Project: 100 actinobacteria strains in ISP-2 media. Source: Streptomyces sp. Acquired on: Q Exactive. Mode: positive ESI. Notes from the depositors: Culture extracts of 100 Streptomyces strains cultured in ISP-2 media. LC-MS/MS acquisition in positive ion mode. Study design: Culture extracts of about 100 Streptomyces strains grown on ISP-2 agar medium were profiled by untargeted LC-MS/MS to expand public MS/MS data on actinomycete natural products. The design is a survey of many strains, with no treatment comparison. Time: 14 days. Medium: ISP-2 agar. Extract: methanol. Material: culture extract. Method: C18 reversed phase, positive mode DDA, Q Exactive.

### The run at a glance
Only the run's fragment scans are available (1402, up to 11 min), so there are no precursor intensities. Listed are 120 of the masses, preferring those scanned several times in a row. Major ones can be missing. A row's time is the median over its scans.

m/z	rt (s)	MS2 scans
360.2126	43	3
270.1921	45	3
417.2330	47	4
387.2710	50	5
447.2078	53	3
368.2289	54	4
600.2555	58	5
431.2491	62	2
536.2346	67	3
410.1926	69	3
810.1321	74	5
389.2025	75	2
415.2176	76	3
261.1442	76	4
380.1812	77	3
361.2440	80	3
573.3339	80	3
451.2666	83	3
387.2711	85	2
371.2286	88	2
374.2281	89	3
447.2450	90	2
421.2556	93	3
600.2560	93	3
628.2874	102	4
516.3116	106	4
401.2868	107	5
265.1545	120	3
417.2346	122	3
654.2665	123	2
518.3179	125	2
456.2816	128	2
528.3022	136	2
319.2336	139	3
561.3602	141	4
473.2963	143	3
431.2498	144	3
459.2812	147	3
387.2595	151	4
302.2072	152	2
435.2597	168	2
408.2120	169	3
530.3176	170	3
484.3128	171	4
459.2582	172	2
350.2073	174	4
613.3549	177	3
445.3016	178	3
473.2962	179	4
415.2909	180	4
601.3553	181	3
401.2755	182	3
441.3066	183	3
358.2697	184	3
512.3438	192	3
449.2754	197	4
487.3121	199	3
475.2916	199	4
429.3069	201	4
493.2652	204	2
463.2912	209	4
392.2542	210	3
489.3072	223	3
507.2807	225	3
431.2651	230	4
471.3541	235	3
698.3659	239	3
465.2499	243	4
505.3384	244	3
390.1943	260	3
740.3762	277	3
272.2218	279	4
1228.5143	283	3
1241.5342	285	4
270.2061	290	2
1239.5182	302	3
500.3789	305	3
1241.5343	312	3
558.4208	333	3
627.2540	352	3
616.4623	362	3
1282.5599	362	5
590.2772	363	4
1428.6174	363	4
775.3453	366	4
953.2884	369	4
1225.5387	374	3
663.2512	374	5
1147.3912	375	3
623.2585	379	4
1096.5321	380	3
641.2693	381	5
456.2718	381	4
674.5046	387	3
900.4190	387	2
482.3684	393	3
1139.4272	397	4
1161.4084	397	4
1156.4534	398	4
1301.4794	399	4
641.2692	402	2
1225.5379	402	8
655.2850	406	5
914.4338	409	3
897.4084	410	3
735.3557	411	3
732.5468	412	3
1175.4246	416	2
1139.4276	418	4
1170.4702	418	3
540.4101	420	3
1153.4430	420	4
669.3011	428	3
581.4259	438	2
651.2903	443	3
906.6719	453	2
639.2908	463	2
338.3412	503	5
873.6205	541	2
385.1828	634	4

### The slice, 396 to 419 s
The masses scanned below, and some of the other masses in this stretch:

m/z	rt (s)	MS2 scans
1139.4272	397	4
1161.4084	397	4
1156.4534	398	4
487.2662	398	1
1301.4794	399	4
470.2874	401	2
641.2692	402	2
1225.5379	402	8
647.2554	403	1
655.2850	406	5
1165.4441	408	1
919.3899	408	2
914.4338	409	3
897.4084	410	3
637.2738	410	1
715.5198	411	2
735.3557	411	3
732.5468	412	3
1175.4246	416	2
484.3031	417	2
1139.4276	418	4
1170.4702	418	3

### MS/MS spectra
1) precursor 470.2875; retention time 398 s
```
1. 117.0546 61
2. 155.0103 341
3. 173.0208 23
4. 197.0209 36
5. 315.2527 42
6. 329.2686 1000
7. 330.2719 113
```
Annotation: Ion formula C21H45NO8P+; adduct and structure open. Likely class: Glycerophospholipids.
Fragment ions:
  117.0546 C5H9O3+
  155.0103 C3H8O5P+
  315.2527 C18H35O4+
  329.2686 C19H37O4+

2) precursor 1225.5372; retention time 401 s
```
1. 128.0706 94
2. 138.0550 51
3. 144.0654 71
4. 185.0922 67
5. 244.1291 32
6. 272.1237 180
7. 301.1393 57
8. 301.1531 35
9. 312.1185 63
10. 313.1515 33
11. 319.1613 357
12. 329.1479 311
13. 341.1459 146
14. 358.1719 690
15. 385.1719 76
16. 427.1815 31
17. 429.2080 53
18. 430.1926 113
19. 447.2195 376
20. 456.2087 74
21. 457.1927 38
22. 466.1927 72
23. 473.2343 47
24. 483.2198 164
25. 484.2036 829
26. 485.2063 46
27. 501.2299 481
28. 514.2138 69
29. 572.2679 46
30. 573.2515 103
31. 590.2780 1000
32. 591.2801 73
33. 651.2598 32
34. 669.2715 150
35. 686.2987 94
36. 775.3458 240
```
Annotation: Small ions: 144.0654 C6H10NO3+, 138.0550 C7H8NO2+. No confident formula. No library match.

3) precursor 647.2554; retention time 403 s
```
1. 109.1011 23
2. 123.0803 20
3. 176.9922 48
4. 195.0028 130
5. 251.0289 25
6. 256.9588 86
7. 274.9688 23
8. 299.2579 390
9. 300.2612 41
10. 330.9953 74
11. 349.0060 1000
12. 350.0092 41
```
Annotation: C24H50NaO14P2+; most likely C24H50O14P2 as [M+Na]+. No structure assigned. Likely class: Glycerophospholipids.
Structure candidates for C24H50O14P2 [M+Na]+, most likely first:
  CCC(C)CCCCCCCCCCC(=O)OCC(O)COP(=O)(O)OCC(O)COP(=O)(O)OCC(O)CO (in silico), p=14%
  CCCCCCCCCCCCCCC(=O)OCC(O)COP(=O)(O)OCC(O)COP(=O)(O)OCC(O)CO (in silico), p=4%
  not listed, p=82%
Fragment ions:
  176.9922 C3H7NaO5P+
  195.0028 C3H9NaO6P+
  256.9588 C3H8NaO8P2+
  299.2579 C18H35O3+

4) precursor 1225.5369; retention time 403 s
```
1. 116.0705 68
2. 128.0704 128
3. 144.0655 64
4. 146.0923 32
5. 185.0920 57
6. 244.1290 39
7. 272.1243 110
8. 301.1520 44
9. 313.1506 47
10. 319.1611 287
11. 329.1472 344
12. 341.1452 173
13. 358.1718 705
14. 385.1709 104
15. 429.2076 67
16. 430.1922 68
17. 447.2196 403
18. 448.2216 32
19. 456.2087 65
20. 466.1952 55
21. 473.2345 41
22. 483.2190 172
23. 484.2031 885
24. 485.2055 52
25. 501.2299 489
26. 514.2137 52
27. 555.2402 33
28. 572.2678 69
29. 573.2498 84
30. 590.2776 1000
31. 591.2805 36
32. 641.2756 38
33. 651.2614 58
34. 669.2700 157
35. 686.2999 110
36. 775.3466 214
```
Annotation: Small ions: 144.0655 C6H10NO3+, 116.0705 C5H10NO2+. No confident formula. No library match.

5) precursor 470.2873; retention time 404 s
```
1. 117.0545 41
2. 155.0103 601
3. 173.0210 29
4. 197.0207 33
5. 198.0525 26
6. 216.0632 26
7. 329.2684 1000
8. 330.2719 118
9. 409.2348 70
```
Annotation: Ion formula C21H45NO8P+; adduct and structure open. Likely class: Glycerophospholipids.
Fragment ions:
  117.0545 C5H9O3+
  155.0103 C3H8O5P+
  329.2684 C19H37O4+
  409.2348 C19H38O7P+ (C2H7NO lost)

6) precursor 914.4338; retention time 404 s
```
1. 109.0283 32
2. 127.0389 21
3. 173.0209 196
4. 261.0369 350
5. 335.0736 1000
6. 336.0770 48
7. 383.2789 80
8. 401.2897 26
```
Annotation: Best ion formula, uncertain: C37H73NO22P+.
Structure candidates for C37H69O22P [M+NH4]+, most likely first:
  LPIM2(16:0/0:0), CCCCCCCCCCCCCCCC(=O)OCC(O)COP(=O)(O)OC1C(OC2OC(CO)C(O)C(O)C2O)C(O)C(O)C(O)C1OC1OC(CO)C(O)C(O)C1O, p=19%
  not listed, p=81%
Fragment ions:
  173.0209 C3H10O6P+
  261.0369 C6H14O9P+
  335.0736 C9H20O11P+
  383.2789 C22H39O5+

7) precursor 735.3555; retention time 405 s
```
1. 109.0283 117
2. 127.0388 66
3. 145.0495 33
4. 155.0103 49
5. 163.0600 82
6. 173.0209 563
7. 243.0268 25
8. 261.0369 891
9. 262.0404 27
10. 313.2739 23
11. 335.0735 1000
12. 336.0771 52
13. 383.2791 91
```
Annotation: [M+H]+ of C31H59O17P; a weak lead is LPIM1(16:0/0:0), CCCCCCCCCCCCCCCC(=O)OCC(O)COP(=O)(O)OC1C(O)C(O)C(O)C(O)C1OC1OC(CO)C(O)C(O)C1O or something close to it.
Fragment ions:
  109.0283 C6H5O2+
  127.0388 C6H7O3+
  155.0103 C3H8O5P+
  163.0600 C6H11O5+
  173.0209 C3H10O6P+
  261.0369 C6H14O9P+
  335.0735 C9H20O11P+
  383.2791 C22H39O5+

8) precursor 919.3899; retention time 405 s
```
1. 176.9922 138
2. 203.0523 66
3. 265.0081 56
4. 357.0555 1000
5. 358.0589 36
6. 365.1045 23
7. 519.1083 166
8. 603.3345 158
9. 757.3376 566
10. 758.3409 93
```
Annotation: Best ion formula, uncertain: C37H69NaO22P+. Likely class: Glycerophospholipids.
Structure candidates for C37H69O22P [M+Na]+, most likely first:
  LPIM2(16:0/0:0), CCCCCCCCCCCCCCCC(=O)OCC(O)COP(=O)(O)OC1C(OC2OC(CO)C(O)C(O)C2O)C(O)C(O)C(O)C1OC1OC(CO)C(O)C(O)C1O, p=25%
  not listed, p=75%
Fragment ions:
  176.9922 C3H7NaO5P+
  203.0523 C6H12NaO6+
  265.0081 C6H11NaO8P+
  757.3376 C31H59NaO17P+

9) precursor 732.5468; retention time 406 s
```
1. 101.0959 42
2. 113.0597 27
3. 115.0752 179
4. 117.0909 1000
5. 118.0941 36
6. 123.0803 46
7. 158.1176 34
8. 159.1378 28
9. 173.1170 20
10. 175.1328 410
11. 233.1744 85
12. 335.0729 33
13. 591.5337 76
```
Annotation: Likely PPG (12), CC(O)COC(C)COC(C)COC(C)COC(C)COC(C)COC(C)COC(C)COC(C)COC(C)COC(C)COC(C)CO (C36H74O13, [M+NH4]+). Likely class: Organooxygen compounds.
Structure candidates for C36H74O13 [M+NH4]+, most likely first:
  PPG (12), CC(O)COC(C)COC(C)COC(C)COC(C)COC(C)COC(C)COC(C)COC(C)COC(C)COC(C)COC(C)CO, p=86%
  not listed, p=14%
Fragment ions:
  101.0959 C6H13O+
  115.0752 C6H11O2+
  117.0909 C6H13O2+
  123.0803 C8H11O+
  175.1328 C9H19O3+
  233.1744 C12H25O4+

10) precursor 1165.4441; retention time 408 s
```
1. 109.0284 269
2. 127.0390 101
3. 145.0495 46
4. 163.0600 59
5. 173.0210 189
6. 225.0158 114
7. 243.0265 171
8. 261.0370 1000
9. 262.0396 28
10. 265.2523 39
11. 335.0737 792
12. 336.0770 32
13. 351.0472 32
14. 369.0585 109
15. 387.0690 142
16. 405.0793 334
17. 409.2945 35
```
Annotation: Small ions: 127.0390 C6H7O3+, 109.0284 C6H5O2+. No confident formula. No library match.

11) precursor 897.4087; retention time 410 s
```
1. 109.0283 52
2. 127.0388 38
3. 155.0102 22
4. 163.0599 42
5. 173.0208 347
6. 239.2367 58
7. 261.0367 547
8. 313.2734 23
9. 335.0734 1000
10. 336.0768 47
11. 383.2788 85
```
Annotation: Best ion formula, uncertain: C37H70O22P+.
Structure candidates for C37H69O22P [M+H]+, most likely first:
  LPIM2(16:0/0:0), CCCCCCCCCCCCCCCC(=O)OCC(O)COP(=O)(O)OC1C(OC2OC(CO)C(O)C(O)C2O)C(O)C(O)C(O)C1OC1OC(CO)C(O)C(O)C1O, p=37%
  not listed, p=63%
Fragment ions:
  109.0283 C6H5O2+
  163.0599 C6H11O5+
  173.0208 C3H10O6P+
  239.2367 C16H31O+
  261.0367 C6H14O9P+
  335.0734 C9H20O11P+
  383.2788 C22H39O5+

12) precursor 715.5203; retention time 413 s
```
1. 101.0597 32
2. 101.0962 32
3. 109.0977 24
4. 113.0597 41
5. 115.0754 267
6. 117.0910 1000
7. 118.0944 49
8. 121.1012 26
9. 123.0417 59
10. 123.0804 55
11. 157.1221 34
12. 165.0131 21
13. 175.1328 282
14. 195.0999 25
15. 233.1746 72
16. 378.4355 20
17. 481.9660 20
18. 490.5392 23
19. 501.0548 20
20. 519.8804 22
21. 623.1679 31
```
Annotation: Elutes with scan 9, and the two masses fit one molecule, C36H74O13, as [M+NH4]+ there and [M+H]+ here. [M+H]+ of C36H74O13; best candidate, uncertain: PPG (12), CC(O)COC(C)COC(C)COC(C)COC(C)COC(C)COC(C)COC(C)COC(C)COC(C)COC(C)COC(C)CO. Likely class: Organooxygen compounds.
Structure candidates for C36H74O13 [M+H]+, most likely first:
  PPG (12), CC(O)COC(C)COC(C)COC(C)COC(C)COC(C)COC(C)COC(C)COC(C)COC(C)COC(C)COC(C)CO, p=66%
  not listed, p=34%
Fragment ions:
  113.0597 C6H9O2+
  115.0754 C6H11O2+
  117.0910 C6H13O2+
  123.0804 C8H11O+
  175.1328 C9H19O3+
  233.1746 C12H25O4+

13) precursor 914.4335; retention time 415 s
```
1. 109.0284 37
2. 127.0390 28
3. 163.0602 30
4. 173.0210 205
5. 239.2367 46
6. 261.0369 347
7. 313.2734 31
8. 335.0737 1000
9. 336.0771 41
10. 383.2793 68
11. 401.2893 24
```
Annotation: Best ion formula, uncertain: C37H73NO22P+.
Structure candidates for C37H69O22P [M+NH4]+, most likely first:
  LPIM2(16:0/0:0), CCCCCCCCCCCCCCCC(=O)OCC(O)COP(=O)(O)OC1C(OC2OC(CO)C(O)C(O)C2O)C(O)C(O)C(O)C1OC1OC(CO)C(O)C(O)C1O, p=19%
  not listed, p=81%
Fragment ions:
  173.0210 C3H10O6P+
  239.2367 C16H31O+
  261.0369 C6H14O9P+
  335.0737 C9H20O11P+
  383.2793 C22H39O5+

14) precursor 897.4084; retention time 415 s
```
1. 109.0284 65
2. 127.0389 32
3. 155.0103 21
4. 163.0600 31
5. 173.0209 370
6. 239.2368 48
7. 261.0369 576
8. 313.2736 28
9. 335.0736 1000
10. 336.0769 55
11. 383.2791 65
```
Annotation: Best ion formula, uncertain: C37H70O22P+.
Structure candidates for C37H69O22P [M+H]+, most likely first:
  LPIM2(16:0/0:0), CCCCCCCCCCCCCCCC(=O)OCC(O)COP(=O)(O)OC1C(OC2OC(CO)C(O)C(O)C2O)C(O)C(O)C(O)C1OC1OC(CO)C(O)C(O)C1O, p=37%
  not listed, p=63%
Fragment ions:
  109.0284 C6H5O2+
  173.0209 C3H10O6P+
  239.2368 C16H31O+
  261.0369 C6H14O9P+
  335.0736 C9H20O11P+
  383.2791 C22H39O5+

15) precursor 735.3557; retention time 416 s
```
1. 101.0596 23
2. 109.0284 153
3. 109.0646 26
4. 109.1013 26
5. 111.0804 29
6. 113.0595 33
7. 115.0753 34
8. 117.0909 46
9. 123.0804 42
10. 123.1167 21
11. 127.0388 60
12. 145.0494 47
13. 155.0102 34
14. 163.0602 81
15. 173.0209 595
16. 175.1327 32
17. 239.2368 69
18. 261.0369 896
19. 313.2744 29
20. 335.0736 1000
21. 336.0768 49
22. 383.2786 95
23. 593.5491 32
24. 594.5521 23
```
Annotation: [M+H]+ of C31H59O17P; a weak lead is LPIM1(16:0/0:0), CCCCCCCCCCCCCCCC(=O)OCC(O)COP(=O)(O)OC1C(O)C(O)C(O)C(O)C1OC1OC(CO)C(O)C(O)C1O or something close to it.
Fragment ions:
  109.0284 C6H5O2+
  117.0909 C6H13O2+
  123.0804 C8H11O+
  127.0388 C6H7O3+
  145.0494 C6H9O4+
  163.0602 C6H11O5+
  173.0209 C3H10O6P+
  239.2368 C16H31O+
  261.0369 C6H14O9P+
  335.0736 C9H20O11P+
  383.2786 C22H39O5+

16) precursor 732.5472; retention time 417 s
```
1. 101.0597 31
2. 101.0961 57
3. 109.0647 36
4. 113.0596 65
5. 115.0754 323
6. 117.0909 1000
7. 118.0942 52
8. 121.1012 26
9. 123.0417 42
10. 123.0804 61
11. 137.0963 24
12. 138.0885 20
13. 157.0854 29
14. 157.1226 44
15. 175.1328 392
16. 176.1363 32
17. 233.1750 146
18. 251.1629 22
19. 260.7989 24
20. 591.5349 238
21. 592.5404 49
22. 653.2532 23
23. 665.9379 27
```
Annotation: Likely PPG (12), CC(O)COC(C)COC(C)COC(C)COC(C)COC(C)COC(C)COC(C)COC(C)COC(C)COC(C)COC(C)CO (C36H74O13, [M+NH4]+). Likely class: Organooxygen compounds.
Structure candidates for C36H74O13 [M+NH4]+, most likely first:
  PPG (12), CC(O)COC(C)COC(C)COC(C)COC(C)COC(C)COC(C)COC(C)COC(C)COC(C)COC(C)COC(C)CO, p=85%
  not listed, p=15%
Fragment ions:
  101.0961 C6H13O+
  113.0596 C6H9O2+
  115.0754 C6H11O2+
  117.0909 C6H13O2+
  123.0804 C8H11O+
  157.1226 C9H17O2+
  175.1328 C9H19O3+
  233.1750 C12H25O4+

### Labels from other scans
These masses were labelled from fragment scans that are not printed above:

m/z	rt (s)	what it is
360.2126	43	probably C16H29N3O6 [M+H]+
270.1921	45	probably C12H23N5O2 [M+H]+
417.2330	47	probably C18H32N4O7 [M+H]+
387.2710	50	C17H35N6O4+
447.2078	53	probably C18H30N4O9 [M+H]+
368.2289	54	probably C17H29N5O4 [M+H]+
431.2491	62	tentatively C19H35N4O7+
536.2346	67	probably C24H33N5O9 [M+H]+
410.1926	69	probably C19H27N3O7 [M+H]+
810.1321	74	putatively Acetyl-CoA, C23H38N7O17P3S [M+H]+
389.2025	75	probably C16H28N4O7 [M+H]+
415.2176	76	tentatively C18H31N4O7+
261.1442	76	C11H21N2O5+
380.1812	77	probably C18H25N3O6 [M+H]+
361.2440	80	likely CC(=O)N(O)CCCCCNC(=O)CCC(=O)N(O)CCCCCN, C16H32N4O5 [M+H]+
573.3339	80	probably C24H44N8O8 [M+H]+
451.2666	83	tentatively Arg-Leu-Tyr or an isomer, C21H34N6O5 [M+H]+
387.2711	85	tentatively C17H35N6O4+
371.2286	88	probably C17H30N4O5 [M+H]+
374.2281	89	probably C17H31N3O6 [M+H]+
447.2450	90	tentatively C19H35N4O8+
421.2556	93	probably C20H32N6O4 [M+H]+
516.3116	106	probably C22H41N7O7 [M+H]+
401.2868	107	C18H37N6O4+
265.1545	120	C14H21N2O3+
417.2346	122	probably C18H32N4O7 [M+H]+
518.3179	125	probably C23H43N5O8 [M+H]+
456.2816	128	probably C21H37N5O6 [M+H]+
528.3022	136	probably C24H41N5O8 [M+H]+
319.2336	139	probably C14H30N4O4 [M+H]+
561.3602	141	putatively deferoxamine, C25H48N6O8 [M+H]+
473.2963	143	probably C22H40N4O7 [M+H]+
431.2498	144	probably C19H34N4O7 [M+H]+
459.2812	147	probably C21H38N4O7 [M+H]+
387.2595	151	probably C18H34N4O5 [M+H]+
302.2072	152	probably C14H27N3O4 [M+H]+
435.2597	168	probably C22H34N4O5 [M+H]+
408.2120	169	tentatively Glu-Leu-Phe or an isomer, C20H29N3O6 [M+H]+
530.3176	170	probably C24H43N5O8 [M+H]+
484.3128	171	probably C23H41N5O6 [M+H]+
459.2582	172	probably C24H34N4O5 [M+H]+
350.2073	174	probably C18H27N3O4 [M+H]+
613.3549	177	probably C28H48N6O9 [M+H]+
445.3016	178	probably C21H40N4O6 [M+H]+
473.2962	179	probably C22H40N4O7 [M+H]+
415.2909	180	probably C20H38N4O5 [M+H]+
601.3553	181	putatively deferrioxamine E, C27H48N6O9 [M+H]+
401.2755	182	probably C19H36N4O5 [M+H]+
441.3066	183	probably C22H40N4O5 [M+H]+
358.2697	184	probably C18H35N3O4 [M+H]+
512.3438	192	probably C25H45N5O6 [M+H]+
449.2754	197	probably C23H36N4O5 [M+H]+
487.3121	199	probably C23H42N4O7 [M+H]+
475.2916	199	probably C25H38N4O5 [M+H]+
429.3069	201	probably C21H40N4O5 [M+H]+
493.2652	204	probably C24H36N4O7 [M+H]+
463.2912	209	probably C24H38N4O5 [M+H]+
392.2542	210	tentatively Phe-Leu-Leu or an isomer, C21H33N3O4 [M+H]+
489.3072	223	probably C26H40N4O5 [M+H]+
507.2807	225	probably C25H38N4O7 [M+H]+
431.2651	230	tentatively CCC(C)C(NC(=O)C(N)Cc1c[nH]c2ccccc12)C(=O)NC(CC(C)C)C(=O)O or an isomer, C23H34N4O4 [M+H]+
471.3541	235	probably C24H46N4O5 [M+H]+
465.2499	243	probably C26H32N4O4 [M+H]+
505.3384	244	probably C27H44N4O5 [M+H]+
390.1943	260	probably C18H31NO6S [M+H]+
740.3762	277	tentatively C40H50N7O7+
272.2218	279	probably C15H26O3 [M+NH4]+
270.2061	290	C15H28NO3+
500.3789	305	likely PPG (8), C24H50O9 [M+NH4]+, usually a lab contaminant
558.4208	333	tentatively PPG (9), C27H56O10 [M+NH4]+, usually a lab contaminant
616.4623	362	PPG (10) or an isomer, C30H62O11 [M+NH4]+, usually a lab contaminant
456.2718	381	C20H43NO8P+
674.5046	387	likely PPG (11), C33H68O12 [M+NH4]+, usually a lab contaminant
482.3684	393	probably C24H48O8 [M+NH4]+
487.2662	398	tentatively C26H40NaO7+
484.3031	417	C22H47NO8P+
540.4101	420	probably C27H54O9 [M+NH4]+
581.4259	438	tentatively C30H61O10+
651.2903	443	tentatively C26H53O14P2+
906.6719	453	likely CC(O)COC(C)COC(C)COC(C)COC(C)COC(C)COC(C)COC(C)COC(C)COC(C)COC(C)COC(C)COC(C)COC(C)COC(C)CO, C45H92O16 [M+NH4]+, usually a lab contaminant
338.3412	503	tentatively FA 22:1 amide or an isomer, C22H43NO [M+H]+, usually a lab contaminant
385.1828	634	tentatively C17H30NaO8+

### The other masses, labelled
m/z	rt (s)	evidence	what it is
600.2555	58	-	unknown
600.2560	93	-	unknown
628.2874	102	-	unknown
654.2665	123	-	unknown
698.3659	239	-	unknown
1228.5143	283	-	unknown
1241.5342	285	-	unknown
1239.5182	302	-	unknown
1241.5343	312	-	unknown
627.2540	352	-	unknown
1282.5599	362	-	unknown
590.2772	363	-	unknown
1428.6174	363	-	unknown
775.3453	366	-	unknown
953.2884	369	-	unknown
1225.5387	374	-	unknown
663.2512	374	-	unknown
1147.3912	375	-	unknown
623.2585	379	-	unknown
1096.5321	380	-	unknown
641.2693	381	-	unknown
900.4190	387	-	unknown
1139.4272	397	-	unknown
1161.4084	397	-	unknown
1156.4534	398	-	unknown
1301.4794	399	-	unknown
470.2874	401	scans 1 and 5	C21H45NO8P+
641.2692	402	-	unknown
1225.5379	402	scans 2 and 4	unknown
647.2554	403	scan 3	probably C24H50O14P2 [M+Na]+
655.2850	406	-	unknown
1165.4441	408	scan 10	unknown
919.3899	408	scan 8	tentatively C37H69NaO22P+
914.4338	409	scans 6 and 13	tentatively C37H73NO22P+
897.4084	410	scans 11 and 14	tentatively C37H70O22P+
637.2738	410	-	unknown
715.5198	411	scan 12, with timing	probably [M+H]+ of the molecule that gives 732.5468 (likely PPG (12)), usually a lab contaminant
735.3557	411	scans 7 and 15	tentatively LPIM1(16:0/0:0) or an isomer, C31H59O17P [M+H]+
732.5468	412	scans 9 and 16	likely PPG (12), C36H74O13 [M+NH4]+, usually a lab contaminant
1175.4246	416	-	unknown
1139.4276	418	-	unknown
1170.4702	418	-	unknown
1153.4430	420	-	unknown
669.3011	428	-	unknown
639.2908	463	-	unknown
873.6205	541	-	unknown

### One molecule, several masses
- At 412 s, 2 masses probably come from one molecule, likely PPG (12) (C36H74O13), usually a lab contaminant: 732.5468 [M+NH4]+ and 715.5198 [M+H]+.